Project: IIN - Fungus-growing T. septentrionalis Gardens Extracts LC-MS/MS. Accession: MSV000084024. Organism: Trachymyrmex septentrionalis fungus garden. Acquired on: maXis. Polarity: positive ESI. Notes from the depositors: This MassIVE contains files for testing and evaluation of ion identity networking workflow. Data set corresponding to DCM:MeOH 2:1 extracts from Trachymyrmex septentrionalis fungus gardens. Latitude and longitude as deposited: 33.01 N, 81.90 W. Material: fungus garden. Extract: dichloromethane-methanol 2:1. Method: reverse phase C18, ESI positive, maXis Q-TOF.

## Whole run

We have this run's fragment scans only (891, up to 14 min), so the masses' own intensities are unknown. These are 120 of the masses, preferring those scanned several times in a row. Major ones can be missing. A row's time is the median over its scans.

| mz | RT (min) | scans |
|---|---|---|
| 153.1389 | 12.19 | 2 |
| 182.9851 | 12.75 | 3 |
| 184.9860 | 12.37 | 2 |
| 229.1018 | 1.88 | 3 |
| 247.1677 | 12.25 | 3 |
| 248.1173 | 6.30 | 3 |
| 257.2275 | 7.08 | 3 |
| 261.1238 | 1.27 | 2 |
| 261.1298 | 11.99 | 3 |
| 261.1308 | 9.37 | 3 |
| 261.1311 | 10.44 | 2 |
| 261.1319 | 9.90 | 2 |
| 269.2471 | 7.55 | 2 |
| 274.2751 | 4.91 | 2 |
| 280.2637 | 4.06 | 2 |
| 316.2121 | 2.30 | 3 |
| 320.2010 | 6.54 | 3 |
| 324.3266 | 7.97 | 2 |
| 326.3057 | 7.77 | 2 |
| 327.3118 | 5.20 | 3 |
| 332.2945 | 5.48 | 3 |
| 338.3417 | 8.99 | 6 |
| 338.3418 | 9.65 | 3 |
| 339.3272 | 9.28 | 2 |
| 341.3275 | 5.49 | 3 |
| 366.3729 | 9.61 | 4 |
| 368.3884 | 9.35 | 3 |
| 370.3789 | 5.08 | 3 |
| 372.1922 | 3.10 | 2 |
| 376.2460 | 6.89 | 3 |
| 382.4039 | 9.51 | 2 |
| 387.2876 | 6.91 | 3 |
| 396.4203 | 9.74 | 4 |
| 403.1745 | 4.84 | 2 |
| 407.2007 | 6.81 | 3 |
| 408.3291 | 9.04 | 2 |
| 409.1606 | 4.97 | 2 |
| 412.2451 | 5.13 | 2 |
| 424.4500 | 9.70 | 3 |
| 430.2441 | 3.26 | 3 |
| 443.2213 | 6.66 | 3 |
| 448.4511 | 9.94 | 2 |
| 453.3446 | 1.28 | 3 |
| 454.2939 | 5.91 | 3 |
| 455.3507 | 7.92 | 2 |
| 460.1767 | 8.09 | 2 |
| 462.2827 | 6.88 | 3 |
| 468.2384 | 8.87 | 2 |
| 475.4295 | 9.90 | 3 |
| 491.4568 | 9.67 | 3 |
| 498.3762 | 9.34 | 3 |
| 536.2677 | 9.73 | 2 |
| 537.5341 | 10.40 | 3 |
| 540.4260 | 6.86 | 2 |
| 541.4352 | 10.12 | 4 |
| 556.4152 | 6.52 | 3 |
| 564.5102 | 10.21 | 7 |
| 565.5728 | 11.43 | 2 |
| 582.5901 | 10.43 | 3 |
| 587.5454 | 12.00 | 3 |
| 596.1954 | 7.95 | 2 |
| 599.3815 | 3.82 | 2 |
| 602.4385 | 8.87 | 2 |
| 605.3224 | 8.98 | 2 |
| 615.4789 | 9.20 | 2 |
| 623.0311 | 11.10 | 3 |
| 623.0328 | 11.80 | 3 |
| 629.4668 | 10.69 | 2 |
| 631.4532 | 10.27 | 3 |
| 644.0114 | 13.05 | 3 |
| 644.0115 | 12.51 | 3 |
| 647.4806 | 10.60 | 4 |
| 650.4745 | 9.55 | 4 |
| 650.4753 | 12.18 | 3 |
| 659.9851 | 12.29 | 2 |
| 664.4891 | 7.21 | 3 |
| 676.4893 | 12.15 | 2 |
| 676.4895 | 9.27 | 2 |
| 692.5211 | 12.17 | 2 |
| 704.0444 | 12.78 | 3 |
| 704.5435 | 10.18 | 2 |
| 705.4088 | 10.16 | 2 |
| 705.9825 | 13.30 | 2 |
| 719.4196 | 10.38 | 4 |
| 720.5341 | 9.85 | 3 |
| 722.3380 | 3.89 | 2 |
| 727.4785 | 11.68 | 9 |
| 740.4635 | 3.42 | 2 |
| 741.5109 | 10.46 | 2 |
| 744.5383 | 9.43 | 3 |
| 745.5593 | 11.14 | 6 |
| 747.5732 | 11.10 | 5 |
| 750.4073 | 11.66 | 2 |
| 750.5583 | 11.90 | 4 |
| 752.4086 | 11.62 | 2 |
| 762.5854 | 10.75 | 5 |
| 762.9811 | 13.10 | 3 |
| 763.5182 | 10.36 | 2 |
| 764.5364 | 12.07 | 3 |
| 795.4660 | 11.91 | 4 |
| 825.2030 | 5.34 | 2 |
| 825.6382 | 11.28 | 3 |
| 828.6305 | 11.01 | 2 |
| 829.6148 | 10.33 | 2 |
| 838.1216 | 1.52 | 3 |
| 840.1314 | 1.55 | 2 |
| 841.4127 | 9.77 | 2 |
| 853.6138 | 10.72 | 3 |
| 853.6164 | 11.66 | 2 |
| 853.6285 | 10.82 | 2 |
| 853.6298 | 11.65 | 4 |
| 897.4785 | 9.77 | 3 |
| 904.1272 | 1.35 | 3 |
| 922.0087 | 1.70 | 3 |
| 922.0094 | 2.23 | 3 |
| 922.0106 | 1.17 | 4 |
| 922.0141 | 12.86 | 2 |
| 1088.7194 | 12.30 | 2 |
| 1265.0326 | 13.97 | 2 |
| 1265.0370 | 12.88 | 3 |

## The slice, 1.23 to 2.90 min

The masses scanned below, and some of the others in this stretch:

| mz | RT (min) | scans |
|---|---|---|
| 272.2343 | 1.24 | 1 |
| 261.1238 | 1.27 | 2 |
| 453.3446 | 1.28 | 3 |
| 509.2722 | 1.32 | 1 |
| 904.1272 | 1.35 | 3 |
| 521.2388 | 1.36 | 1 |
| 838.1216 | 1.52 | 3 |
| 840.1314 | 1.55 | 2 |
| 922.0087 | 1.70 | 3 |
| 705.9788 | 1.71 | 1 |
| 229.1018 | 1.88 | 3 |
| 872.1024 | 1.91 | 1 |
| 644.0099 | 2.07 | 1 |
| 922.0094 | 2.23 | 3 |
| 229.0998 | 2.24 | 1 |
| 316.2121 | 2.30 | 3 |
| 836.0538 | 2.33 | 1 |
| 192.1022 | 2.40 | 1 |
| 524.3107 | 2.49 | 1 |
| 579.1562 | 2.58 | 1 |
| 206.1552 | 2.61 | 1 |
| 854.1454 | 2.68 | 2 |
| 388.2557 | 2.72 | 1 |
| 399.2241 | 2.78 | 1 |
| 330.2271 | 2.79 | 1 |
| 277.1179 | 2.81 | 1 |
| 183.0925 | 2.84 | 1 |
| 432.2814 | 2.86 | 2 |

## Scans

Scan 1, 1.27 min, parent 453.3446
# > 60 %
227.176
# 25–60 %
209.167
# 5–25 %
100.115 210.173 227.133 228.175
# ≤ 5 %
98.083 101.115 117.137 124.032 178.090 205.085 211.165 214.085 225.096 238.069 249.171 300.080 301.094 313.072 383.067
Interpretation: Tentative composition C24H45N4O4+. This scan alone may not settle the call. (p = 0.73).
Peak formulas, by exact mass: 228.175: C16H22N+; 227.176: C12H23N2O2+

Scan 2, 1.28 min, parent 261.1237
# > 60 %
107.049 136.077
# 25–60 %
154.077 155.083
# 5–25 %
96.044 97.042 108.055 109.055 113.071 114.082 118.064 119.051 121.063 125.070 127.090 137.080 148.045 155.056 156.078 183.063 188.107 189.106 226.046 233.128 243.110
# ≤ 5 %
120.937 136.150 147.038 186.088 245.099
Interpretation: C14H16N2O3, [M+H]+: cyclo(tyrosyl-prolyl) or an isomer (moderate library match). O=C1NC(Cc2ccc(O)cc2)C(=O)N2CCCC12.
Peak formulas, by exact mass: 233.128: C13H17N2O2+ (loss of CO); 188.107: C12H14NO+ (loss of C2H3NO2); 155.083: C7H11N2O2+; 136.077: C8H10NO+; 125.070: C6H9N2O+; 118.064: C8H8N+; 113.071: C5H9N2O+; 107.049: C7H7O+; 96.044: C5H6NO+

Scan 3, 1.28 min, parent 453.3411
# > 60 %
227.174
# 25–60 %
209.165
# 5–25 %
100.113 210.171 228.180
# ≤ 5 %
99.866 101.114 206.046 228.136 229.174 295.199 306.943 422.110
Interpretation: The ion is C24H45N4O4+. (p = 0.91).
Peak formulas, by exact mass: 227.174: C12H23N2O2+; 209.165: C12H21N2O+; 100.113: C6H14N+

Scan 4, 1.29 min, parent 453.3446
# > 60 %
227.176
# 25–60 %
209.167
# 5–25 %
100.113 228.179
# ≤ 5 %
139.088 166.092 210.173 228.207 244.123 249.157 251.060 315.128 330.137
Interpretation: Tentative composition C24H45N4O4+. (p = 0.74).
Peak formulas, by exact mass: 227.176: C12H23N2O2+; 100.113: C6H14N+

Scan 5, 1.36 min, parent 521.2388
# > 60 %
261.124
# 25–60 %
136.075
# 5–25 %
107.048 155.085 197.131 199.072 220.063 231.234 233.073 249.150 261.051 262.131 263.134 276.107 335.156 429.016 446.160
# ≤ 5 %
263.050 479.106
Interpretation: The ion is C28H33N4O6+. (p = 1.00).
Peak formulas, by exact mass: 446.160: C26H24NO6+ (loss of C2H9N3); 261.124: C14H17N2O3+; 261.051: C12H9N2O5+; 199.072: C8H11N2O4+; 155.085: C12H11+; 136.075: C8H10NO+

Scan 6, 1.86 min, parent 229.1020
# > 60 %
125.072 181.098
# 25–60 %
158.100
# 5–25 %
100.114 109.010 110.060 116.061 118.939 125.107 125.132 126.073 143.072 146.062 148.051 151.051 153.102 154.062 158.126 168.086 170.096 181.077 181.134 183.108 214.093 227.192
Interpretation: C10H17N2O2S+; most likely C10H16N2O2S as [M+H]+. No structure assigned. This scan alone may not settle the call. (p = 0.77).
Candidates for C10H16N2O2S [M+H]+, with the chance of each: cyclo(methionylpropyl), CSCCC1NC(=O)C2CCCN2C1=O 0.30; other 0.70
Peak formulas, by exact mass: 181.134: C10H17N2O+ (loss of OS); 181.098: C9H13N2O2+ (loss of CH4S); 158.100: C8H16NS+ (loss of C2HNO2); 153.102: C8H13N2O+ (loss of C2H4OS); 151.051: C7H7N2O2+; 125.132: C9H17+; 125.107: C7H13N2+; 125.072: C6H9N2O+; 110.060: C6H8NO+; 109.010: C6H5S+

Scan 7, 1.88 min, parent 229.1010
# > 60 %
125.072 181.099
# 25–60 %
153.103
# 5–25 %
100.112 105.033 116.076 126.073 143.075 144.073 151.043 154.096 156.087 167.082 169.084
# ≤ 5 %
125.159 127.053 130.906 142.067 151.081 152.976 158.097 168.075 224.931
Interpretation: The ion is C10H17N2O2S+. This scan alone may not settle the call. (p = 0.97).
Peak formulas, by exact mass: 167.082: C8H11N2O2+ (loss of C2H6S); 153.103: C8H13N2O+ (loss of C2H4OS); 127.053: C10H7+; 125.072: C6H9N2O+; 105.033: C7H5O+; 100.112: C6H14N+

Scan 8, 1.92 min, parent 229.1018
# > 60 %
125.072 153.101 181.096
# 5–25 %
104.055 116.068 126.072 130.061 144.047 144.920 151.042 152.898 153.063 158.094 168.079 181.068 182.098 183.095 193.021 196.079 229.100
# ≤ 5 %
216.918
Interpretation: Tentatively cyclo(methionylpropyl), CSCCC1NC(=O)C2CCCN2C1=O or a related isomer (C10H16N2O2S, [M+H]+). This scan alone may not settle the call. (p = 0.54).
Peak formulas, by exact mass: 229.100: precursor; 183.095: C9H15N2S+ (loss of CH2O2); 181.096: C9H13N2O2+ (loss of CH4S); 144.047: C6H10NOS+ (loss of C4H7NO); 125.072: C6H9N2O+

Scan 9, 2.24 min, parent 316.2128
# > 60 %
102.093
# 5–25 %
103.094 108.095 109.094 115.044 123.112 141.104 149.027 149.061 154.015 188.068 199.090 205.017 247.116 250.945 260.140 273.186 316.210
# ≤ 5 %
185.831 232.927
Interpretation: Tentative composition C16H30NO5+. This scan alone may not settle the call.

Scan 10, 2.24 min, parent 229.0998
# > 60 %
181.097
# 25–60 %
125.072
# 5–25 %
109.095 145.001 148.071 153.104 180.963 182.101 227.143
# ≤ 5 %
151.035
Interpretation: Tentative composition C10H17N2O2S+. This spectrum alone may not be enough to confirm it. (p = 0.74).
Candidates for C10H16N2O2S [M+H]+, with the chance of each: cyclo(methionylpropyl), CSCCC1NC(=O)C2CCCN2C1=O 0.22; other 0.78
Peak formulas, by exact mass: 181.097: C9H13N2O2+ (loss of CH4S)

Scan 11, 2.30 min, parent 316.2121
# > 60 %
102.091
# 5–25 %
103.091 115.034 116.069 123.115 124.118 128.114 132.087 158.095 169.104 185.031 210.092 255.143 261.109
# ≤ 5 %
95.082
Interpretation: Tentative composition C16H30NO5+. This scan alone may not settle the call.

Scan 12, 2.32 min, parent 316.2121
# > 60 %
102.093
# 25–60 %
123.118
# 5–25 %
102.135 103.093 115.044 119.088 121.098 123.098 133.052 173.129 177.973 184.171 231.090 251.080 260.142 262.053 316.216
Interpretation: Tentative composition C16H30NO5+. This scan alone may not settle the call. Some main peaks are unassigned, so the spectrum may be mixed.

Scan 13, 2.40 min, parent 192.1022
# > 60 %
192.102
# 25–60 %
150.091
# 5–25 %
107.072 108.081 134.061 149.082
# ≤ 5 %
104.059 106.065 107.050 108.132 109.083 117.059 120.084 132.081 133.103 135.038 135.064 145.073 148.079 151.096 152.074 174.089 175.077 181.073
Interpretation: The ion is C11H14NO2+. (p = 1.00).
Peak formulas, by exact mass: 192.102: precursor; 150.091: C9H12NO+ (loss of C2H2O); 134.061: C8H8NO+ (loss of C3H6O); 132.081: C9H10N+ (loss of C2H4O2); 108.081: C7H10N+ (loss of C4H4O2); 106.065: C7H8N+ (loss of C4H6O2)

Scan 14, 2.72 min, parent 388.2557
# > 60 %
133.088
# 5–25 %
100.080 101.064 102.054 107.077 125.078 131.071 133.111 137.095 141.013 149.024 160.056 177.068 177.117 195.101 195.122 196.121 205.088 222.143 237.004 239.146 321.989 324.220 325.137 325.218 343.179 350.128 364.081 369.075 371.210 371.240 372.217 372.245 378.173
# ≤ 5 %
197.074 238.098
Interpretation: Tentative composition C16H38NO9+.

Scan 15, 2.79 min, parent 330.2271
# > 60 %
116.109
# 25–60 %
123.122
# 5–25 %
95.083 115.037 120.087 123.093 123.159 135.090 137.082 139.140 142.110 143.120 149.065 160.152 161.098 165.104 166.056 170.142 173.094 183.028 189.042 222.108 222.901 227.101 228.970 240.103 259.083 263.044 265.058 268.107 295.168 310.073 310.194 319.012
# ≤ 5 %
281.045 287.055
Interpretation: Tentative composition C17H32NO5+. This scan alone may not settle the call. Some main peaks are unassigned, so the spectrum may be mixed.

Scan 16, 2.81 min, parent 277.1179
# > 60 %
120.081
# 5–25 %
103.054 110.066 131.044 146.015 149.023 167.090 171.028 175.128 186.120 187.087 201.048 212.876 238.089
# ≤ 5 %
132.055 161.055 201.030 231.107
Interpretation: C14H17N2O4+; most likely C14H16N2O4 as [M+H]+. No structure assigned. (p = 0.90).
Candidates for C14H18N2O5 [M+H-H2O]+, with the chance of each: Glutamylphenylalanine, NC(CCC(=O)NC(Cc1ccccc1)C(=O)O)C(=O)O 0.12; other 0.88
Peak formulas, by exact mass: 187.087: C11H11N2O+ (loss of C3H6O3); 161.055: C5H9N2O4+; 149.023: C8H5O3+; 131.044: C4H7N2O3+; 120.081: C8H10N+; 103.054: C8H7+

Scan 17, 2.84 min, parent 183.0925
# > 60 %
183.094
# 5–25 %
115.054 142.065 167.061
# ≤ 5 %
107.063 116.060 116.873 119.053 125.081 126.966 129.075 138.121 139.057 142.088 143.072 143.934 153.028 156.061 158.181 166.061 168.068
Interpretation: Formula candidates: C12H11N2+ 0.75. The first would be C12H10N2 as [M+H]+. Assuming C12H11N2+: fragment formulas: 167.061 C11H7N2+, 142.065 C10H8N+, 115.054 C9H7+. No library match.

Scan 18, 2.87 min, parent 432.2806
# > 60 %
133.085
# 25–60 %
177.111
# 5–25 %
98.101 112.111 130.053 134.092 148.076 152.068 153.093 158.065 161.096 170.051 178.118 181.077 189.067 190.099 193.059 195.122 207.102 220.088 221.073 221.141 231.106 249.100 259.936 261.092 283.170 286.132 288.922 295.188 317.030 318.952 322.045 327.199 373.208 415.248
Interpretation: Neutral losses: C3H9N to 373.208. Low-mass fragments fit 112.111 C7H14N+. Formula: undetermined. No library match.

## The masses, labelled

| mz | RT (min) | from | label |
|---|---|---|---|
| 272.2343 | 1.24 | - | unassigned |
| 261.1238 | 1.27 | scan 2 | tentatively cyclo(tyrosyl-prolyl) or an isomer, C14H16N2O3 [M+H]+ |
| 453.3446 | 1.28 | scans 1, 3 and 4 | tentatively C24H45N4O4+ |
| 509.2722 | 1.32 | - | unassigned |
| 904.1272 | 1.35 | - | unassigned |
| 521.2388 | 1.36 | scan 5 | C28H33N4O6+ |
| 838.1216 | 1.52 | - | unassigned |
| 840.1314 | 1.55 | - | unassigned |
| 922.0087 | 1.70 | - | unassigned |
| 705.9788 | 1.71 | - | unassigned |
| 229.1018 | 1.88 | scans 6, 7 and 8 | tentatively cyclo(methionylpropyl) or an isomer, C10H16N2O2S [M+H]+ |
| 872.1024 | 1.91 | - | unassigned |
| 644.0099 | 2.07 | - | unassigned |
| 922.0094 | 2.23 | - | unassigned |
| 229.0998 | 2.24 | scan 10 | tentatively C10H17N2O2S+ |
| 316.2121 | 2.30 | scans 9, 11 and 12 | tentatively C16H30NO5+ |
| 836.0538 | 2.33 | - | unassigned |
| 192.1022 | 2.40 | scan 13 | C11H14NO2+ |
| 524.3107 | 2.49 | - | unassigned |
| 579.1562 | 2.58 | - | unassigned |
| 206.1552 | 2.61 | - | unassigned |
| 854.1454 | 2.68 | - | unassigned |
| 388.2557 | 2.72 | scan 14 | tentatively C16H38NO9+, in a PEG-type series, so probably a contaminant |
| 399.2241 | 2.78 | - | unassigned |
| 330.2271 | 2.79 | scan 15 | tentatively C17H32NO5+ (the spectrum may be mixed) |
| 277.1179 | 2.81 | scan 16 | probably C14H16N2O4 [M+H]+ |
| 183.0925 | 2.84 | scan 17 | unassigned |
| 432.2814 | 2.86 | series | likely a PEG-type polymer or detergent, in a series 44.026 Da apart in neutral mass |